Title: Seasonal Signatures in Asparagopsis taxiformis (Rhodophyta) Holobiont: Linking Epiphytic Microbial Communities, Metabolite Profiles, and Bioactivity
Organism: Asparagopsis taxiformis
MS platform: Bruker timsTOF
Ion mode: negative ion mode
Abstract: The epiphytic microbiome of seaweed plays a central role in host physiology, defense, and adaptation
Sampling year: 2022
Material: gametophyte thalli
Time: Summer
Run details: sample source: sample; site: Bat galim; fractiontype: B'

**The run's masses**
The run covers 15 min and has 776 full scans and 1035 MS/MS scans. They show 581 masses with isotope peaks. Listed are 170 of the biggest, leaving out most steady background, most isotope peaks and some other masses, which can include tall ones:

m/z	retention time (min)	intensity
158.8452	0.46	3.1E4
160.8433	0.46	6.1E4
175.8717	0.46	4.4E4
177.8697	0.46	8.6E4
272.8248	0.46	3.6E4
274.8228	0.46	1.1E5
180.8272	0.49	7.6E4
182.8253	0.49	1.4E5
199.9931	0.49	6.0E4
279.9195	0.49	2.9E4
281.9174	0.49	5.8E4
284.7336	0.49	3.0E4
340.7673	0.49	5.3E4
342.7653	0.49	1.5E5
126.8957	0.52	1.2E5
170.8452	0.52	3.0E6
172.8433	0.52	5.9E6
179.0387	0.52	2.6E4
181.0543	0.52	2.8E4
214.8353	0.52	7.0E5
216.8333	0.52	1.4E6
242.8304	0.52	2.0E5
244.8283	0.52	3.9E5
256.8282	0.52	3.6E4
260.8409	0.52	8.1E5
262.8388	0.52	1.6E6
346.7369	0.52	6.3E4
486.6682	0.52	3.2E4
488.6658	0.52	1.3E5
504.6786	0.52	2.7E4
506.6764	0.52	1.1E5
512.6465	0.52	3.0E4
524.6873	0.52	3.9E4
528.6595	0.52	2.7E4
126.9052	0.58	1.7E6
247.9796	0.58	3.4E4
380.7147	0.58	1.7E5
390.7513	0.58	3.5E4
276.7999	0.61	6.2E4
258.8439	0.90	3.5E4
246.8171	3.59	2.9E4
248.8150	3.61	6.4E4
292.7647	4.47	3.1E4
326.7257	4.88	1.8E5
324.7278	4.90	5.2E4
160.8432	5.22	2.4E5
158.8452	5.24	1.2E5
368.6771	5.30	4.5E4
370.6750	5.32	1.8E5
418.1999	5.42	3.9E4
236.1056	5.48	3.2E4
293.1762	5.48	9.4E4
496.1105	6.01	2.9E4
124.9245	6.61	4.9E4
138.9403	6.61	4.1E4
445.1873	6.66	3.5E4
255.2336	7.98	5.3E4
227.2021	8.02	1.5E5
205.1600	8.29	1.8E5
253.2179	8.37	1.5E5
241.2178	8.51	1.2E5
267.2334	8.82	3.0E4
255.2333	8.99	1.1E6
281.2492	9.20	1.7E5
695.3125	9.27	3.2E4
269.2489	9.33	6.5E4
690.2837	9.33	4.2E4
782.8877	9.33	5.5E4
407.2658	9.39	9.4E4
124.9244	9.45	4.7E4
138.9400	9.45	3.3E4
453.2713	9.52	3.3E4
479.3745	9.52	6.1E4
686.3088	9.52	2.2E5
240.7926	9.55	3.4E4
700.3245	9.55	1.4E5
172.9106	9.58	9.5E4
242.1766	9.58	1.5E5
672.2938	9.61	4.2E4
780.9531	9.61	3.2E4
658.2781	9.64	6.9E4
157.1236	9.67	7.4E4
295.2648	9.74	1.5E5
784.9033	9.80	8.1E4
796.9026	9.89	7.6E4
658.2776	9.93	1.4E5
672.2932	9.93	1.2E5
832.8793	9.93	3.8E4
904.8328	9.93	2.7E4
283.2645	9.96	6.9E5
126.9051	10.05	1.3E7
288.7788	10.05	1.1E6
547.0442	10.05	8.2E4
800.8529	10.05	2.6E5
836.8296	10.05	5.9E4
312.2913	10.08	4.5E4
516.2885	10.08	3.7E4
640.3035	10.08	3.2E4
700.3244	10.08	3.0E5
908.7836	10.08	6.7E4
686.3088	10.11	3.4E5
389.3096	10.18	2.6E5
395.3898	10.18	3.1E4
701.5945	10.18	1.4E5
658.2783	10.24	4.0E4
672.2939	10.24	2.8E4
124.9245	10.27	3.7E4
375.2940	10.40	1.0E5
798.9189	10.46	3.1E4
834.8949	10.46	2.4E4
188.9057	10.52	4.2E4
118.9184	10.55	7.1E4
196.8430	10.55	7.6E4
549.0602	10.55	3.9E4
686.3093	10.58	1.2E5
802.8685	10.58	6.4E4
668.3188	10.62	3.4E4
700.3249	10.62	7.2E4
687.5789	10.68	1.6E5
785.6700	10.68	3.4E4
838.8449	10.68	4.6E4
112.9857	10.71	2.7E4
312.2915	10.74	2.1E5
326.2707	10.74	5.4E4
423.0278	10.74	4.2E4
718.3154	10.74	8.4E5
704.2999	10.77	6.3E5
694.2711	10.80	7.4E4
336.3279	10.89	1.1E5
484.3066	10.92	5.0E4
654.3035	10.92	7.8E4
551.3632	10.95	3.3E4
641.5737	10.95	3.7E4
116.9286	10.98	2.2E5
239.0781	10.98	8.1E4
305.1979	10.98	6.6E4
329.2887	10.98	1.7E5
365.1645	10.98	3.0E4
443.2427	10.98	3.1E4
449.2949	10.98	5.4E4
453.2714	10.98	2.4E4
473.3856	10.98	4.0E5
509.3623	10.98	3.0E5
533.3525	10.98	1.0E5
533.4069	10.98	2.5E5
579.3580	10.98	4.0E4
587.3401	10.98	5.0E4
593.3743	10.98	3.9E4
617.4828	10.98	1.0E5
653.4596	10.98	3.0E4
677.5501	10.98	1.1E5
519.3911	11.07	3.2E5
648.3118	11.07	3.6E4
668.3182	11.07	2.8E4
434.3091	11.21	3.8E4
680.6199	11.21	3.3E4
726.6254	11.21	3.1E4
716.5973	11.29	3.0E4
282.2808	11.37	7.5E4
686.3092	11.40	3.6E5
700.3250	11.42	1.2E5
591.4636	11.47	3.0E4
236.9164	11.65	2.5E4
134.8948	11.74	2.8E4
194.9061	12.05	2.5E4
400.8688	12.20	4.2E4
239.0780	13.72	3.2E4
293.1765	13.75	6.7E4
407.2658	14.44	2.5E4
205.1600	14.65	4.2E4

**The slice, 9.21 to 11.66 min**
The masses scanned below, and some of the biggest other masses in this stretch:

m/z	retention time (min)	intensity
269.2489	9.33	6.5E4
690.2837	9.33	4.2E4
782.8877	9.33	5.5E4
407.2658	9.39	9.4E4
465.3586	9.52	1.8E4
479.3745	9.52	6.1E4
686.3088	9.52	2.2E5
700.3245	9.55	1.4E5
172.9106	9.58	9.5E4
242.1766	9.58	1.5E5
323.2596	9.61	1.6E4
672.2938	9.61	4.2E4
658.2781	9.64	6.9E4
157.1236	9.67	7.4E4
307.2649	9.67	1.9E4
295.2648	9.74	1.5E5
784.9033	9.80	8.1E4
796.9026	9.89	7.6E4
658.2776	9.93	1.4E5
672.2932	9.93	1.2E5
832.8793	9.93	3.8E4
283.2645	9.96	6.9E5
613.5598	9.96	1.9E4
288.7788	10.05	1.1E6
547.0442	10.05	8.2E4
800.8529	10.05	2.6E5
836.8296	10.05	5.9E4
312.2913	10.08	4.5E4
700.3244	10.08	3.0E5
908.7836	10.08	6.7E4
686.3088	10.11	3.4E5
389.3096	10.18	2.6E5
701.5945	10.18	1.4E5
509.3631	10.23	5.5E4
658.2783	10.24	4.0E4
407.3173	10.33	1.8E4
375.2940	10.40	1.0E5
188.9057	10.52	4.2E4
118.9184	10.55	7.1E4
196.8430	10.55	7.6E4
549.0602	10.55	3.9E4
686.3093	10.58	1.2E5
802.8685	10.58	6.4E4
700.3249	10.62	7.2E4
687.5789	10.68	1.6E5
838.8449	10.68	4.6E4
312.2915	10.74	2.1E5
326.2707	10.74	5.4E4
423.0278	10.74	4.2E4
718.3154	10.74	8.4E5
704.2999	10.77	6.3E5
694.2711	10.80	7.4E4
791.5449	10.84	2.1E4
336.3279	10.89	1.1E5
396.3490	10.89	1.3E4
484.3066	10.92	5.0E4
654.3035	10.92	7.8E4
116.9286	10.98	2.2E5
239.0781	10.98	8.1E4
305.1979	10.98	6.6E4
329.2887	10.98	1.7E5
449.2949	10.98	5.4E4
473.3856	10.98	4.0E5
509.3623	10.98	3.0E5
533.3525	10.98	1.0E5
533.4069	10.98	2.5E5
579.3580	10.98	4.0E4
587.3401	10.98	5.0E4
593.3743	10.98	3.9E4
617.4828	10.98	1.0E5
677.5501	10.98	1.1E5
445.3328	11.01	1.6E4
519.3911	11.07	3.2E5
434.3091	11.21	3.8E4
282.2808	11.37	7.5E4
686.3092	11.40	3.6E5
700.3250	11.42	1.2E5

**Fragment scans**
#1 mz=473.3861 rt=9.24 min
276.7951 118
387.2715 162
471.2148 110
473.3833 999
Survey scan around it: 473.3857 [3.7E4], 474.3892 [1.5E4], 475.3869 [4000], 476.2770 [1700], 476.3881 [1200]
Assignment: Tentative composition C27H53O6-. Another ion of the same compound would help confirm this.

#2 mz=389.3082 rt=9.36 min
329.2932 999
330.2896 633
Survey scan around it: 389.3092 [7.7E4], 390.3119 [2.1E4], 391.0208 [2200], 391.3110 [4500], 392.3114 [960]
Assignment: The ion is C25H41O3-. A better scan would help confirm this. Some main peaks are unassigned, so the spectrum may be mixed.

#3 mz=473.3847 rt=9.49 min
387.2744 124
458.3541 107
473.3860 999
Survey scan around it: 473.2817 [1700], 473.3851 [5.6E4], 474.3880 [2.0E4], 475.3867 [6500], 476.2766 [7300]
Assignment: Tentative composition C27H53O6-. Another ion of the same compound would help confirm this. Confidence 0.74.
Peak assignments:
  387.2744 = C21H39O6- (C6H14 lost)
  473.3860 = C27H53O6- precursor

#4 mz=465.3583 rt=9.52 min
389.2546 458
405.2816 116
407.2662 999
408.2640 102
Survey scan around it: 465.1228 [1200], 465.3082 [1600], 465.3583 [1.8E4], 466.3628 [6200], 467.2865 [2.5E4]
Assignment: Tentative composition C28H49O5-. Another ion of the same compound would help confirm this. Some main peaks are unassigned, so the spectrum may be mixed.

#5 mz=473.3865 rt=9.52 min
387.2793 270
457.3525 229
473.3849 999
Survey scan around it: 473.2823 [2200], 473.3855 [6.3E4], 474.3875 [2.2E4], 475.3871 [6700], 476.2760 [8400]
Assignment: Tentative composition C27H53O6-. Another ion of the same compound would help confirm this.

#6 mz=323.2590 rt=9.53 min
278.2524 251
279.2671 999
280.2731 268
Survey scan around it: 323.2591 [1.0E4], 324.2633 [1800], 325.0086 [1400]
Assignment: The ion is C20H35O3-. A better scan would help confirm this.

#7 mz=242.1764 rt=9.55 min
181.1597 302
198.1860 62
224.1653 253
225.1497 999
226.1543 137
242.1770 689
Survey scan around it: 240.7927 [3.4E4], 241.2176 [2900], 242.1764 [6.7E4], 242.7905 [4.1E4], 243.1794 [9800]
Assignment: Ion C13H24NO3-, likely [M-H]- of C13H25NO3; structure open. Confidence 0.99.
Peak assignments:
  181.1597 = C12H21O- (CH3NO2 lost)
  198.1860 = C12H24NO- (CO2 lost)
  224.1653 = C13H22NO2- (H2O lost)
  225.1497 = C13H21O3- (NH3 lost)
  242.1770 = C13H24NO3- precursor
Structure candidates for C13H25NO3 [M-H]-, most likely first:
  13-amino-13-oxotridecanoic acid, NC(=O)CCCCCCCCCCCC(=O)O (in silico): 0.18
  none of these: 0.82

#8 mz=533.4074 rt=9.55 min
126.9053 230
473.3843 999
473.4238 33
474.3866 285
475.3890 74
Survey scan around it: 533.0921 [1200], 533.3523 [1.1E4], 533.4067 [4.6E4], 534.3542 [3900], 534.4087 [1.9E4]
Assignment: Ranked ion formulas (unconfirmed): C29H57O8-, score 0.17.

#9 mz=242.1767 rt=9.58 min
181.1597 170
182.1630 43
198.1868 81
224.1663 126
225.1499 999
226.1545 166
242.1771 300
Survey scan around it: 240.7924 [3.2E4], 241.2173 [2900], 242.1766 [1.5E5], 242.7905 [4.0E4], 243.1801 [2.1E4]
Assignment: Ion C13H24NO3-, likely [M-H]- of C13H25NO3; structure open. Confidence 0.98.
Peak assignments:
  181.1597 = C12H21O- (CH3NO2 lost)
  198.1868 = C12H24NO- (CO2 lost)
  224.1663 = C13H22NO2- (H2O lost)
  225.1499 = C13H21O3- (NH3 lost)
  242.1771 = C13H24NO3- precursor
Structure candidates for C13H25NO3 [M-H]-, most likely first:
  13-amino-13-oxotridecanoic acid, NC(=O)CCCCCCCCCCCC(=O)O (in silico): 0.17
  none of these: 0.83

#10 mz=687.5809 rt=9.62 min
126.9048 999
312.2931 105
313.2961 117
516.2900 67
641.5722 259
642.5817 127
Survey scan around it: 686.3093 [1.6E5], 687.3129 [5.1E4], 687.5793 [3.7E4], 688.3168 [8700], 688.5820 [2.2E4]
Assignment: Likely inorganic or metal-containing ion. Confidence 0.80. The spectrum may be mixed.

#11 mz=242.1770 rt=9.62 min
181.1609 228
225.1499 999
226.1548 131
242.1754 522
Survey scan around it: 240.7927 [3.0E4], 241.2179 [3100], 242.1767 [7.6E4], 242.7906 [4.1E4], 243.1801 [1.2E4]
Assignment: Ion C13H24NO3-, likely [M-H]- of C13H25NO3; structure open. Confidence 0.98.
Peak assignments:
  181.1609 = C12H21O- (CH3NO2 lost)
  225.1499 = C13H21O3- (NH3 lost)
  242.1754 = C13H24NO3- precursor
Structure candidates for C13H25NO3 [M-H]-, most likely first:
  13-amino-13-oxotridecanoic acid, NC(=O)CCCCCCCCCCCC(=O)O (in silico): 0.17
  none of these: 0.83

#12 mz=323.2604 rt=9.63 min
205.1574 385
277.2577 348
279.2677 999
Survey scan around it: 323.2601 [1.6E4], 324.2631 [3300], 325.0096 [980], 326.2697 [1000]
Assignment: The ion is C20H35O3-. A better scan would help confirm this.

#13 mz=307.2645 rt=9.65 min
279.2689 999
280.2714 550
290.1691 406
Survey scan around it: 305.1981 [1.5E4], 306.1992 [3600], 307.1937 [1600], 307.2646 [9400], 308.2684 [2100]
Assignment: The ion is C20H35O2-. Confidence 0.98.
Peak assignments:
  279.2689 = C19H35O- (CO lost)

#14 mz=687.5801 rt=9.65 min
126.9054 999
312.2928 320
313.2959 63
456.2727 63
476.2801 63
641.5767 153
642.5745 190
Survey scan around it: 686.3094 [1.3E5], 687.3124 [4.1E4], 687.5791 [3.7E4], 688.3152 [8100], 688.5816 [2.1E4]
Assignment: Tentative composition C40H79O8-. A better scan would help confirm this. Some main peaks are unassigned, so the spectrum may be mixed. The spectrum may be mixed.

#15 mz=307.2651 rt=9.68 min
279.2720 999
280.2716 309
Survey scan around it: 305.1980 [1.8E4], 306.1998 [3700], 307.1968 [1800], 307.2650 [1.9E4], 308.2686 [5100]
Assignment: The ion is C20H35O2-. A better scan would help confirm this.

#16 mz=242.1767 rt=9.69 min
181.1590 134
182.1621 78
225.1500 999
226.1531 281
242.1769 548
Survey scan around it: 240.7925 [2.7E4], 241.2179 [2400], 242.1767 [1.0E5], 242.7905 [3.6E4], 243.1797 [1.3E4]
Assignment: Ion C13H24NO3-, likely [M-H]- of C13H25NO3; structure open. Confidence 0.98. Class: Fatty Acyls.
Peak assignments:
  181.1590 = C12H21O- (CH3NO2 lost)
  225.1500 = C13H21O3- (NH3 lost)
  242.1769 = C13H24NO3- precursor
Structure candidates for C13H25NO3 [M-H]-, most likely first:
  13-amino-13-oxotridecanoic acid, NC(=O)CCCCCCCCCCCC(=O)O (in silico): 0.18
  none of these: 0.82

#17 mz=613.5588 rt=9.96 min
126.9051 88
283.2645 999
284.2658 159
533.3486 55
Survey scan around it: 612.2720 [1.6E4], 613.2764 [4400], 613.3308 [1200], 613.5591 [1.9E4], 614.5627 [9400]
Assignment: Ranked ion formulas (unconfirmed): C41H73O3-, score 0.27.

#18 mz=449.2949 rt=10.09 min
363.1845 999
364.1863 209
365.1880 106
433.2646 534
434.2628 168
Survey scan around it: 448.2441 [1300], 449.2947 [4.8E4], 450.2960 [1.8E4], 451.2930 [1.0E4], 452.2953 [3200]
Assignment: Ranked ion formulas (unconfirmed): C23H45O6S-, score 0.10.

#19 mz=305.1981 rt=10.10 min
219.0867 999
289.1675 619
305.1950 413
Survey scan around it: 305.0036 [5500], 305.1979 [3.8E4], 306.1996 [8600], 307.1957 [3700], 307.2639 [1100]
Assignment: Tentative composition C15H29O6-. A better scan would help confirm this. Confidence 0.79.
Peak assignments:
  219.0867 = C9H15O6- (C6H14 lost)
  305.1950 = C15H29O6- precursor

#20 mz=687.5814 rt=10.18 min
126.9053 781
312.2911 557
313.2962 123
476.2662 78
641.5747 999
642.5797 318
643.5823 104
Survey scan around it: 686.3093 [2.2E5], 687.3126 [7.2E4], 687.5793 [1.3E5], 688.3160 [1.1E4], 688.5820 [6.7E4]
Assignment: Tentative composition C40H79O8-. A better scan would help confirm this. Some main peaks are unassigned, so the spectrum may be mixed.

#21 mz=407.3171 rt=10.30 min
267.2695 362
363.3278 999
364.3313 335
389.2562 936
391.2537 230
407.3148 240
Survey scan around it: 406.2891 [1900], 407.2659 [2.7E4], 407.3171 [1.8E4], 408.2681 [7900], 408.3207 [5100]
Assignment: The ion is C25H43O4-. The spectrum may be mixed.

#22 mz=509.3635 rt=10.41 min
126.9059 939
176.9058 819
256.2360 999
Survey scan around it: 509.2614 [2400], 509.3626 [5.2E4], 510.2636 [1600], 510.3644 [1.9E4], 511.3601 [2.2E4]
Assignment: Tentative composition C27H54ClO6-. Another ion of the same compound would help confirm this. Some main peaks are unassigned, so the spectrum may be mixed.

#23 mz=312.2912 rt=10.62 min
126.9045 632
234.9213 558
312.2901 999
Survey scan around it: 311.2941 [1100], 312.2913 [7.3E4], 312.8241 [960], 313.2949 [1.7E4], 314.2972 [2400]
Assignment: The ion is C19H38NO2-. A better scan would help confirm this. Some main peaks are unassigned, so the spectrum may be mixed.

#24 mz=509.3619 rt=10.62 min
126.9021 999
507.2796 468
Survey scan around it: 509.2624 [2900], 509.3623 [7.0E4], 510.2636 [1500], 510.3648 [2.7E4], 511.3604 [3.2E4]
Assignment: This mass peaks at the same time as that of scan 1, and together they fit one molecule, C27H54O6, as [M-H]- there and [M+Cl]- here. Without that clue: Tentative composition C33H49O4-. A better scan would help confirm this. Some main peaks are unassigned, so the spectrum may be mixed.

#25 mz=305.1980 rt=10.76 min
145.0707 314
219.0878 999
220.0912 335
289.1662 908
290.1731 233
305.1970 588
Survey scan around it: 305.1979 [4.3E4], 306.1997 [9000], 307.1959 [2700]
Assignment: Tentative composition C15H29O6-. A better scan would help confirm this. Confidence 0.79.
Peak assignments:
  219.0878 = C9H15O6- (C6H14 lost)
  289.1662 = C14H25O6- (CH4 lost)
  305.1970 = C15H29O6- precursor

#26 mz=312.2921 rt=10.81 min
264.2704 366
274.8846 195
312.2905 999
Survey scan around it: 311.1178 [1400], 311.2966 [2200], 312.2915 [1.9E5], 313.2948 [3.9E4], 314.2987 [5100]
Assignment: Ion C19H38NO2-, likely [M-H]- of C19H39NO2; structure open. A better scan would help confirm this. Confidence 0.90.
Peak assignments:
  264.2704 = C18H34N- (CH4O2 lost)
  312.2905 = C19H38NO2- precursor
Structure candidates for C19H39NO2 [M-H]-, most likely first:
  2-aminononadecanoic acid, CCCCCCCCCCCCCCCCCC(N)C(=O)O: 0.11
  16-methylheptadecylcarbamic acid, CC(C)CCCCCCCCCCCCCCCNC(=O)O: 0.07
  octadecylcarbamic acid, CCCCCCCCCCCCCCCCCCNC(=O)O: 0.05
  none of these: 0.77

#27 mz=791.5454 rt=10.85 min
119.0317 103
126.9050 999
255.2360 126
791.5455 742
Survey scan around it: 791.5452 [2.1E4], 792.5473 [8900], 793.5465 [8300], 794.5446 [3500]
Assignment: Tentative composition C42H80O11P-. Another ion of the same compound would help confirm this. Some main peaks are unassigned, so the spectrum may be mixed.

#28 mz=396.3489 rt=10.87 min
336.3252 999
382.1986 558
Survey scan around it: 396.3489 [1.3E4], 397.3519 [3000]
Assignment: Tentative composition C24H46NO3-. A better scan would help confirm this.

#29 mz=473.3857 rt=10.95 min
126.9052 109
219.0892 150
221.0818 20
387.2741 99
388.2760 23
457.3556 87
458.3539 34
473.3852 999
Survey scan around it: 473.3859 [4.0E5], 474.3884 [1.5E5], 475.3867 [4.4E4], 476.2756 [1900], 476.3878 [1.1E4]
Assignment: Tentative composition C27H53O6-. Another ion of the same compound would help confirm this.

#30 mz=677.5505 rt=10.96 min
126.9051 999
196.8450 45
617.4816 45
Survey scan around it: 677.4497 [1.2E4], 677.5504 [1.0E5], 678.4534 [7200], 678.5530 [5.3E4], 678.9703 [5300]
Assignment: Likely inorganic or metal-containing ion. A better scan would help confirm this. Confidence 0.78.

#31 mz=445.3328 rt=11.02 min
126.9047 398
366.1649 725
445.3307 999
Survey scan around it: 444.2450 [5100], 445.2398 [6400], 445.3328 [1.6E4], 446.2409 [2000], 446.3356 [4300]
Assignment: Tentative composition C28H45O4-. Another ion of the same compound would help confirm this. Some main peaks are unassigned, so the spectrum may be mixed.

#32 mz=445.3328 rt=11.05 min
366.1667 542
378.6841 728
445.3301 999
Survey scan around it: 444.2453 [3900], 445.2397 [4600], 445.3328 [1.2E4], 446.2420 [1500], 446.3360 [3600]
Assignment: Tentative composition C28H45O4-. Another ion of the same compound would help confirm this. Some main peaks are unassigned, so the spectrum may be mixed.

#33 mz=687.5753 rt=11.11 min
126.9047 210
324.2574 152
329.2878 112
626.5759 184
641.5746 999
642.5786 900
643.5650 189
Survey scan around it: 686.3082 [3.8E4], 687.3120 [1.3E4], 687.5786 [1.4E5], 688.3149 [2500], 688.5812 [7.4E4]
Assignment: Likely inorganic or metal-containing ion. Confidence 0.80.

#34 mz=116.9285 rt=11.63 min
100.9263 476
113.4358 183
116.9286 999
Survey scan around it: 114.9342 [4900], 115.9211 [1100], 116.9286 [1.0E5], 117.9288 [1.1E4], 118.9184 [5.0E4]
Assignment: Likely inorganic or metal-containing ion. A better scan would help confirm this. Confidence 0.78.

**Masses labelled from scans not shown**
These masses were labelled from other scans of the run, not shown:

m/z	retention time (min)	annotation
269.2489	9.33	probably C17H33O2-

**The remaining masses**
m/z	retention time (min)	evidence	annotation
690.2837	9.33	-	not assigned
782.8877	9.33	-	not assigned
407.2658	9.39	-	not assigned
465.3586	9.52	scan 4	tentatively C28H49O5- (the spectrum may be mixed)
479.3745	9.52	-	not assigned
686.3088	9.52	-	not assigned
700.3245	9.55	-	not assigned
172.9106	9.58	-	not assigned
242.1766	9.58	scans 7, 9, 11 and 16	probably C13H25NO3 [M-H]-
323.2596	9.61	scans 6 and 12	probably C20H35O3-
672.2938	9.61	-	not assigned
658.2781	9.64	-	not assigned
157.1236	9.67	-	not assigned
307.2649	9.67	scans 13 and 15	C20H35O2-
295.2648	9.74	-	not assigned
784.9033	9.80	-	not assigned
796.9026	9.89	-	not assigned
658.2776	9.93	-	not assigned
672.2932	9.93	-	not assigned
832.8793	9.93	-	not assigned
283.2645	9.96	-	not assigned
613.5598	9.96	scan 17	not assigned
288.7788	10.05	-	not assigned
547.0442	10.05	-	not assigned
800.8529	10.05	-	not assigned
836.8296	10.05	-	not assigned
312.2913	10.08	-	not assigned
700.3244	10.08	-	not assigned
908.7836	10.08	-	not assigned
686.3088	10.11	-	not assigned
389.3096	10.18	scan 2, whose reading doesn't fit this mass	not assigned
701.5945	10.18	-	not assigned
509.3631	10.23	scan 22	tentatively C27H54ClO6- (the spectrum may be mixed)
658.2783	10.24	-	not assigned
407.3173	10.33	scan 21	probably C25H43O4- (the spectrum may be mixed)
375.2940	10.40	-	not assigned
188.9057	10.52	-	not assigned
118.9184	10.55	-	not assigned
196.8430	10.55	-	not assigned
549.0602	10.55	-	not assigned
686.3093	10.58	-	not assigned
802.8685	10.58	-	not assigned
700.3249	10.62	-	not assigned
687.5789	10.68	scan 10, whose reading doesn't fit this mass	not assigned
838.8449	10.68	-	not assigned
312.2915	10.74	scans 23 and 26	probably C19H39NO2 [M-H]-
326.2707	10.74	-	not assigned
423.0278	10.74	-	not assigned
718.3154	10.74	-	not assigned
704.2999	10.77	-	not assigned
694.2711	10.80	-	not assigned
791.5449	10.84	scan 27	tentatively C42H80O11P- (the spectrum may be mixed)
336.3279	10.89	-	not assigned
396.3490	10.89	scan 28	tentatively C24H46NO3-
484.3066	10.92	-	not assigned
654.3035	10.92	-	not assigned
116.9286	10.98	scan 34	probably an inorganic or metal-containing ion
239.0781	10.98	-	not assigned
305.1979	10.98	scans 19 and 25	tentatively C15H29O6-
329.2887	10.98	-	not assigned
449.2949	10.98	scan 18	not assigned
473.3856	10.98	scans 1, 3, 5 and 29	tentatively C27H53O6-, which with 519.3911 fits [M-H]- of C27H54O6
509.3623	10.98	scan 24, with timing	tentatively C33H49O4- (the spectrum may be mixed), though it may just be [M+Cl]- of the molecule that gives 473.3856 (tentatively C27H54O6)
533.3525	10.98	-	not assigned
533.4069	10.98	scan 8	not assigned
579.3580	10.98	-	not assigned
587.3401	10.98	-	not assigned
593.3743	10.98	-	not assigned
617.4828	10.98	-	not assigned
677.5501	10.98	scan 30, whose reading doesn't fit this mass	not assigned
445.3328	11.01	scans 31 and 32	tentatively C28H45O4- (the spectrum may be mixed)
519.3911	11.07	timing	probably [M+HCOO]- of the molecule that gives 473.3856 (tentatively C27H54O6)
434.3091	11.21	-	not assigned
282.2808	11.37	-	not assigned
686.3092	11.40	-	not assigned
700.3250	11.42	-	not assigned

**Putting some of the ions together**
- At 10.98 min, 2 masses probably come from one molecule, C27H54O6: 473.3856 [M-H]- and 519.3911 [M+HCOO]-.